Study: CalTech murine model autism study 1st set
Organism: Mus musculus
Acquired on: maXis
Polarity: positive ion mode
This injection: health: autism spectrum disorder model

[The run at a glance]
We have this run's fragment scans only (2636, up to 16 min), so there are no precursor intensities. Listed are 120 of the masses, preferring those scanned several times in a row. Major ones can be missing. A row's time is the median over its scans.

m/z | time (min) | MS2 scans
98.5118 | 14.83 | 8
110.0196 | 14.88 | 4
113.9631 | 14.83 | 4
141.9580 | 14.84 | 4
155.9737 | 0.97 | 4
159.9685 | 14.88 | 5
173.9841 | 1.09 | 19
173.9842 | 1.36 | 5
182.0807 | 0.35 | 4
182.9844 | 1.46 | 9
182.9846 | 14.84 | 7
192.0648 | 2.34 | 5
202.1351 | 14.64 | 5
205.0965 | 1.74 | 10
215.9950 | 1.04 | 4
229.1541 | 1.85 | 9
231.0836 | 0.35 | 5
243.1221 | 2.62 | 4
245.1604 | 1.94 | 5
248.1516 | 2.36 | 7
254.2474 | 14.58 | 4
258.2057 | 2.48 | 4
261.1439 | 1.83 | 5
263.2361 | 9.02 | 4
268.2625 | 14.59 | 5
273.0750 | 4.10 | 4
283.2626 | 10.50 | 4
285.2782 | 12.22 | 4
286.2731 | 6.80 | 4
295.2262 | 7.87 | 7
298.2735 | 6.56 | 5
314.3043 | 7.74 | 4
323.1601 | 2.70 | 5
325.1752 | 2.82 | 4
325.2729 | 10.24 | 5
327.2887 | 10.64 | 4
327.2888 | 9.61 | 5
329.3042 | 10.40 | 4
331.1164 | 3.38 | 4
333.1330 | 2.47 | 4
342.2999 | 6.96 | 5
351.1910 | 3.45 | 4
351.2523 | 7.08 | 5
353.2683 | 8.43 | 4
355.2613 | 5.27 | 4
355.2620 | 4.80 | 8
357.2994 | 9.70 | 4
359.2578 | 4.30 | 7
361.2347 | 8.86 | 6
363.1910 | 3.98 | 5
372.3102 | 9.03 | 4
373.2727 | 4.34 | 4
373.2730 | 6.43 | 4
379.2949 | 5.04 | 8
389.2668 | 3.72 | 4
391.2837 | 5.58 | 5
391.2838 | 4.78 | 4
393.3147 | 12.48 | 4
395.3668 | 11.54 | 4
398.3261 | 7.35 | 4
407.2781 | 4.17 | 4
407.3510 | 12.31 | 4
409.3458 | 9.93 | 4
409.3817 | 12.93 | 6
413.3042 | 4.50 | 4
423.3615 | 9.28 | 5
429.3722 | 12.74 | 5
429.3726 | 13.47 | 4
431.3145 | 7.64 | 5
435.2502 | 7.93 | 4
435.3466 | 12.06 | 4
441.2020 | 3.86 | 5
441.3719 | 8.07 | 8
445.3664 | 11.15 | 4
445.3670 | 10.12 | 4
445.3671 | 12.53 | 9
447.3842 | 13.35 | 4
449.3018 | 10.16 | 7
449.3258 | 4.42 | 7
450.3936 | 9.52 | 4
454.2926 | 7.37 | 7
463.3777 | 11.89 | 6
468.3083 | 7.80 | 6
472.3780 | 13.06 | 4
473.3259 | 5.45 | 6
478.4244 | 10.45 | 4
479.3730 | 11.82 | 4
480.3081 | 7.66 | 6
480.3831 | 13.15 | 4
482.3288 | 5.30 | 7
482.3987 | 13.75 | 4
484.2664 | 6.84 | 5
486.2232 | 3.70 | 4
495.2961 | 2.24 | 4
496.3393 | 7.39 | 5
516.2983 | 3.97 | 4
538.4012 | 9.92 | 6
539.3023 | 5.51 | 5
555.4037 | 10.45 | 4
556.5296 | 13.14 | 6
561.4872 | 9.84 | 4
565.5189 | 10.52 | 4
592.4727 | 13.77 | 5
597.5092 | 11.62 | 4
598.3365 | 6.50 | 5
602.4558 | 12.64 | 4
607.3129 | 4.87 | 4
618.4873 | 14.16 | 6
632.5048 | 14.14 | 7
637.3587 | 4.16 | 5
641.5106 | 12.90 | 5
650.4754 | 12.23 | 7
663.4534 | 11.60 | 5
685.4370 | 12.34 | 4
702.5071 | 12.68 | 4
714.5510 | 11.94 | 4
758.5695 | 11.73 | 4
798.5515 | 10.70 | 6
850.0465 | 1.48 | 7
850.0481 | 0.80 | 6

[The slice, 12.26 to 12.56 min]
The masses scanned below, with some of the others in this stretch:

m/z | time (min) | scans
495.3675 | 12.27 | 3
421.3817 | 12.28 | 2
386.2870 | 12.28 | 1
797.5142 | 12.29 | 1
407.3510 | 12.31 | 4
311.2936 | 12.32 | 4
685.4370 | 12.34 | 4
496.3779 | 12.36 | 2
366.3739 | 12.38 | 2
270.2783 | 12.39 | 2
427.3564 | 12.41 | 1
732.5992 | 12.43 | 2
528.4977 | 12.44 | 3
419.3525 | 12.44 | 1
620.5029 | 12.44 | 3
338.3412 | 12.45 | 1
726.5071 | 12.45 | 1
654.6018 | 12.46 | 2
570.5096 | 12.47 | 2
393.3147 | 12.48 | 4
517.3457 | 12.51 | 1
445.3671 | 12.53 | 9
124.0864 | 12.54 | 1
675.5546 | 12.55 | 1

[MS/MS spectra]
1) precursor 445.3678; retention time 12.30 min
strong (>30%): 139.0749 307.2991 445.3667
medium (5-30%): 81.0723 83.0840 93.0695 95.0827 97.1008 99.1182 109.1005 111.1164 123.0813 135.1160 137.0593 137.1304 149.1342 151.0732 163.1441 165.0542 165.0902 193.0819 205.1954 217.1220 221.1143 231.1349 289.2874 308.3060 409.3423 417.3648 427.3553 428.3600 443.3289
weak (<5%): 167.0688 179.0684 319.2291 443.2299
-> Likely formula C29H48O3 ([M+H]+, ion C29H49O3+).
Peak assignments:
- 93.0695 C7H9+
- 97.1008 C7H13+
- 109.1005 C8H13+
- 111.1164 C8H15+
- 135.1160 C10H15+
- 137.0593 C8H9O2+
- 139.0749 C8H11O2+
- 165.0542 C9H9O3+
- 165.0902 C10H13O2+
- 167.0688 C9H11O3+
- 205.1954 C15H25+
- 217.1220 C14H17O2+
- 289.2874 C21H37+
- 307.2991 C21H39O+
- 427.3553 C29H47O2+ loss of H2O
- 445.3667 precursor

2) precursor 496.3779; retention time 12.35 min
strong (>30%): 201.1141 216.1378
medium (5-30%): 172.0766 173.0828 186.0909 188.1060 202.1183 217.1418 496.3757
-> Best ion formula, uncertain: C32H50NO3+.
Peak assignments:
- 186.0909 C12H12NO+
- 188.1060 C12H14NO+
- 201.1141 C13H15NO+•
- 216.1378 C14H18NO+
- 496.3757 precursor

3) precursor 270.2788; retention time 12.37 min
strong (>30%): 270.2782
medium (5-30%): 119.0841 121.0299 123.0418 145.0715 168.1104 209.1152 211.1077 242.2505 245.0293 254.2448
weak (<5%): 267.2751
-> Best ion formula, uncertain: C17H36NO+. This scan alone may not settle the call.

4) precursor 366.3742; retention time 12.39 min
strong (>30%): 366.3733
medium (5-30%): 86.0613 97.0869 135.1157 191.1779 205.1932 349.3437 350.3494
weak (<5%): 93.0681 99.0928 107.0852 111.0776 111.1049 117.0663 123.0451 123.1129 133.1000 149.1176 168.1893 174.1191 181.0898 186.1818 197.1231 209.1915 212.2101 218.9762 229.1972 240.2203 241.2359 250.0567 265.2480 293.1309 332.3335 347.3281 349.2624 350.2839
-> Best ion formula, uncertain: C24H48NO+. This scan alone may not settle the call.

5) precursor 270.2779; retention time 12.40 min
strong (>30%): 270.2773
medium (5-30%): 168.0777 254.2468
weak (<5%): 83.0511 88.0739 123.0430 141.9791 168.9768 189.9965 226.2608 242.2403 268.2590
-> Best ion formula, uncertain: C17H36NO+. This scan alone may not settle the call.

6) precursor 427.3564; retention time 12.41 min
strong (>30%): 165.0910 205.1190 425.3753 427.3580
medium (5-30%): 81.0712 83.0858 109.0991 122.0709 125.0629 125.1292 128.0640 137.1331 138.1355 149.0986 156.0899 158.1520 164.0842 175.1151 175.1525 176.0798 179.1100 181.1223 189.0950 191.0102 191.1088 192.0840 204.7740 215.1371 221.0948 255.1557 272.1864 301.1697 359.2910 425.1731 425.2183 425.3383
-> Ion formula C29H47O2+; adduct and structure open. Much of the strong signal is not assigned to this ion.

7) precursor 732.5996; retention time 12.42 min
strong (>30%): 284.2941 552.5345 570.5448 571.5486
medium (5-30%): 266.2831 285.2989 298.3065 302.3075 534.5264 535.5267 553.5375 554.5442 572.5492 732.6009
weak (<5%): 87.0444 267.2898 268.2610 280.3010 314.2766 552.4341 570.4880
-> Precursor loses C6H10O5 to 570.5448, C6H12O6 to 552.5345. Formula: undetermined. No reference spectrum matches.

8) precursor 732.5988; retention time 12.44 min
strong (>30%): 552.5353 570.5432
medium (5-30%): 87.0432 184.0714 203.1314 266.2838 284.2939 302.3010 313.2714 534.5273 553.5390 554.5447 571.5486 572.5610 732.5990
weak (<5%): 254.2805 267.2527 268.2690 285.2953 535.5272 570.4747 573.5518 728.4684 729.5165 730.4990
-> Likely formula C41H81NO9 ([M+H]+, ion C41H82NO9+).
Peak assignments:
- 87.0432 C4H7O2+
- 266.2838 C18H36N+
- 284.2939 C18H38NO+
- 313.2714 C19H37O3+
- 552.5353 C35H70NO3+
- 570.5432 C35H72NO4+
- 572.5610 C35H74NO4+
- 732.5990 precursor

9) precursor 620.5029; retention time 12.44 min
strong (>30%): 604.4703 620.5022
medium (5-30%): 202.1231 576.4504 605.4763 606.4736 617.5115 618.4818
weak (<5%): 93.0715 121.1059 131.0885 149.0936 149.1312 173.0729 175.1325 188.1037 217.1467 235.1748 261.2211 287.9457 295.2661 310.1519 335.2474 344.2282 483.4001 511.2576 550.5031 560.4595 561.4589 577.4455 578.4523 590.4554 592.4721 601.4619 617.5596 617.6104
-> Fragments with one fitting formula: 149.1312 C11H17+. Ranked ion formulas (unconfirmed): C34H71NO6P+, score 0.08. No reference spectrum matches.

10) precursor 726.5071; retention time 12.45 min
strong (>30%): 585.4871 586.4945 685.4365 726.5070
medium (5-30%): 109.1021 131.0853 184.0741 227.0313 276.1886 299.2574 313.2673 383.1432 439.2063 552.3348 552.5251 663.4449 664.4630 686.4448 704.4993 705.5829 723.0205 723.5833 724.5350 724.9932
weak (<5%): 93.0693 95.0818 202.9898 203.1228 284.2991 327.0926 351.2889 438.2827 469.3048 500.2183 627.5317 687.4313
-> Ion formula C40H73NO8P+; adduct and structure open.
Peak assignments:
- 93.0693 C7H9+
- 131.0853 C10H11+
- 227.0313 C6H12O7P+
- 299.2574 C18H35O3+
- 351.2889 C22H39O3+
- 469.3048 C26H46O5P+
- 585.4871 C38H65O4+
- 586.4945 C34H69NO4P+
- 726.5070 precursor

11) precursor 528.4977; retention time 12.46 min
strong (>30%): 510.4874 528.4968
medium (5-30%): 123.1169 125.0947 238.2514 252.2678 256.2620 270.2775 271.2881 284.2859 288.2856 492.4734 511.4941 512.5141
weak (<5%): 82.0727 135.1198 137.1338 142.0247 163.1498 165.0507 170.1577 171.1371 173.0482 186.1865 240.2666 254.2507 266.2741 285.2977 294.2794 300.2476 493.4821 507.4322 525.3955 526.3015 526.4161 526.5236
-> Likely formula C32H65NO4 ([M+H]+, ion C32H66NO4+).
Peak assignments:
- 123.1169 C9H15+
- 171.1371 C10H19O2+
- 238.2514 C16H32N+
- 252.2678 C17H34N+
- 256.2620 C16H34NO+
- 270.2775 C17H36NO+
- 510.4874 C32H64NO3+ loss of H2O
- 528.4968 precursor

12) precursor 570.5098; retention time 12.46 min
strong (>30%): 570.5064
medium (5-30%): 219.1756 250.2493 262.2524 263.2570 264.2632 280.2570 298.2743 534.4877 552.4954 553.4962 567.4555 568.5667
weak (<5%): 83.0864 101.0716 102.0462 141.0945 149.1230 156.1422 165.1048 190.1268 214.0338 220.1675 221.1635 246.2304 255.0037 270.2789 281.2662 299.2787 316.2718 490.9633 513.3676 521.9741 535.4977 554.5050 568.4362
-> A weak lead: Cer 34:1;O4, C34H67NO5, [M+H]+.

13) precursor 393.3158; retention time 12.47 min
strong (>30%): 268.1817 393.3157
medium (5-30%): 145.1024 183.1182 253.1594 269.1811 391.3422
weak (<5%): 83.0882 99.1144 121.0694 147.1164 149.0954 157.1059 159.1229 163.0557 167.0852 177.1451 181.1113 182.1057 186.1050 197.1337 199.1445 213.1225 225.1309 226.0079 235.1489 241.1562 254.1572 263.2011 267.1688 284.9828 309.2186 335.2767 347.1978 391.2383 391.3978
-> Likely formula C28H40O ([M+H]+, ion C28H41O+). This scan alone may not settle the call.
Peak assignments:
- 147.1164 C11H15+
- 149.0954 C10H13O+
- 167.0852 C13H11+
- 268.1817 C19H24O+•
- 393.3157 precursor
Candidates for C28H40O [M+H]+, with the chance of each:
- Ergosta-4,6,8(14),22-tetraen-3-one, CC(C)C(C)C=CC(C)C1CCC2=C3C=CC4=CC(=O)CCC4(C)C3CCC21C: 0.34
- C=c1ccc(O)cc1=CC=C1CCCC2(C)C1CCC2C(C)C=CC(C)C(C)C: 0.03
- C=C1C(c2ccc3c(c2C)C=CC(C)(C)O3)=CC(C)(CCCCCC)CC1(C)C: 0.03
- other: 0.60

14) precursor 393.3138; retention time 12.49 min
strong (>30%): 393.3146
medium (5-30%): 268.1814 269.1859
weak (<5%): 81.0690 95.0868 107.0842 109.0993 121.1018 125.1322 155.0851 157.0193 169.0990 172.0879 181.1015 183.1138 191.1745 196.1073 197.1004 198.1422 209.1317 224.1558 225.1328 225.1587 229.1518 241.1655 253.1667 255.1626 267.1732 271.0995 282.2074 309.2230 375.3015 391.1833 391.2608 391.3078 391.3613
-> Likely formula C28H40O ([M+H]+, ion C28H41O+). This scan alone may not settle the call.
Peak assignments:
- 81.0690 C6H9+
- 125.1322 C9H17+
- 155.0851 C12H11+
- 181.1015 C14H13+
- 209.1317 C16H17+
- 224.1558 C17H20+•
- 267.1732 C19H23O+
- 268.1814 C19H24O+•
- 393.3146 precursor
Candidates for C28H40O [M+H]+, with the chance of each:
- Ergosta-4,6,8(14),22-tetraen-3-one, CC(C)C(C)C=CC(C)C1CCC2=C3C=CC4=CC(=O)CCC4(C)C3CCC21C: 0.34
- C=c1ccc(O)cc1=CC=C1CCCC2(C)C1CCC2C(C)C=CC(C)C(C)C: 0.03
- C=C1C(c2ccc3c(c2C)C=CC(C)(C)O3)=CC(C)(CCCCCC)CC1(C)C: 0.03
- other: 0.60

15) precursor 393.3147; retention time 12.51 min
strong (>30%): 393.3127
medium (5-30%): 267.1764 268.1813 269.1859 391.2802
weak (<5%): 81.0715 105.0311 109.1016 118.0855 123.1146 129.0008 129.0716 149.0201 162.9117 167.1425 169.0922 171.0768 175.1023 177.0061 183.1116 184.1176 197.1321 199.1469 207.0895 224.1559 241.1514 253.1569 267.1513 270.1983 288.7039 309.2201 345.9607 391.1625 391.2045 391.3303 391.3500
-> Likely formula C28H40O ([M+H]+, ion C28H41O+).

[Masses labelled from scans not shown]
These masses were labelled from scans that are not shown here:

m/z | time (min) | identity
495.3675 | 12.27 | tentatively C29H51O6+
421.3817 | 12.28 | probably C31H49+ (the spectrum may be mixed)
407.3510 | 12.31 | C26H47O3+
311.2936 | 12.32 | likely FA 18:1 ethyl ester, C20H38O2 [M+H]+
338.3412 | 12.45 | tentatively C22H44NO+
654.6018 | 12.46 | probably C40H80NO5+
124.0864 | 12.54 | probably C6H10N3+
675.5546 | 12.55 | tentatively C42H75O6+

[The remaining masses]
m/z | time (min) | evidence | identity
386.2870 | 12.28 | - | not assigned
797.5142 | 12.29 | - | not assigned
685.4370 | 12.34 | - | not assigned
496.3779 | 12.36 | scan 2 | tentatively C32H50NO3+
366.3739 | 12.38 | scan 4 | tentatively C24H48NO+
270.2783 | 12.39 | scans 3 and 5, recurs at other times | tentatively C17H36NO+ (perhaps background, or a peak's tail)
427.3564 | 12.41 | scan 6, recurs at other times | probably C29H47O2+ (the spectrum may be mixed) (perhaps background, or a peak's tail)
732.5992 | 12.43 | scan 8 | probably C41H81NO9 [M+H]+
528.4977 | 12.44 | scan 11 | probably C32H65NO4 [M+H]+
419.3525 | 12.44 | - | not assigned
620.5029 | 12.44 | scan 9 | not assigned
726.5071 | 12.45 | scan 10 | C40H73NO8P+
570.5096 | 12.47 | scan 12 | tentatively Cer 34:1;O4, C34H67NO5 [M+H]+
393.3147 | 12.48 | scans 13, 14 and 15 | probably C28H40O [M+H]+
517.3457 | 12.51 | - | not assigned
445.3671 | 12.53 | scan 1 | probably C29H48O3 [M+H]+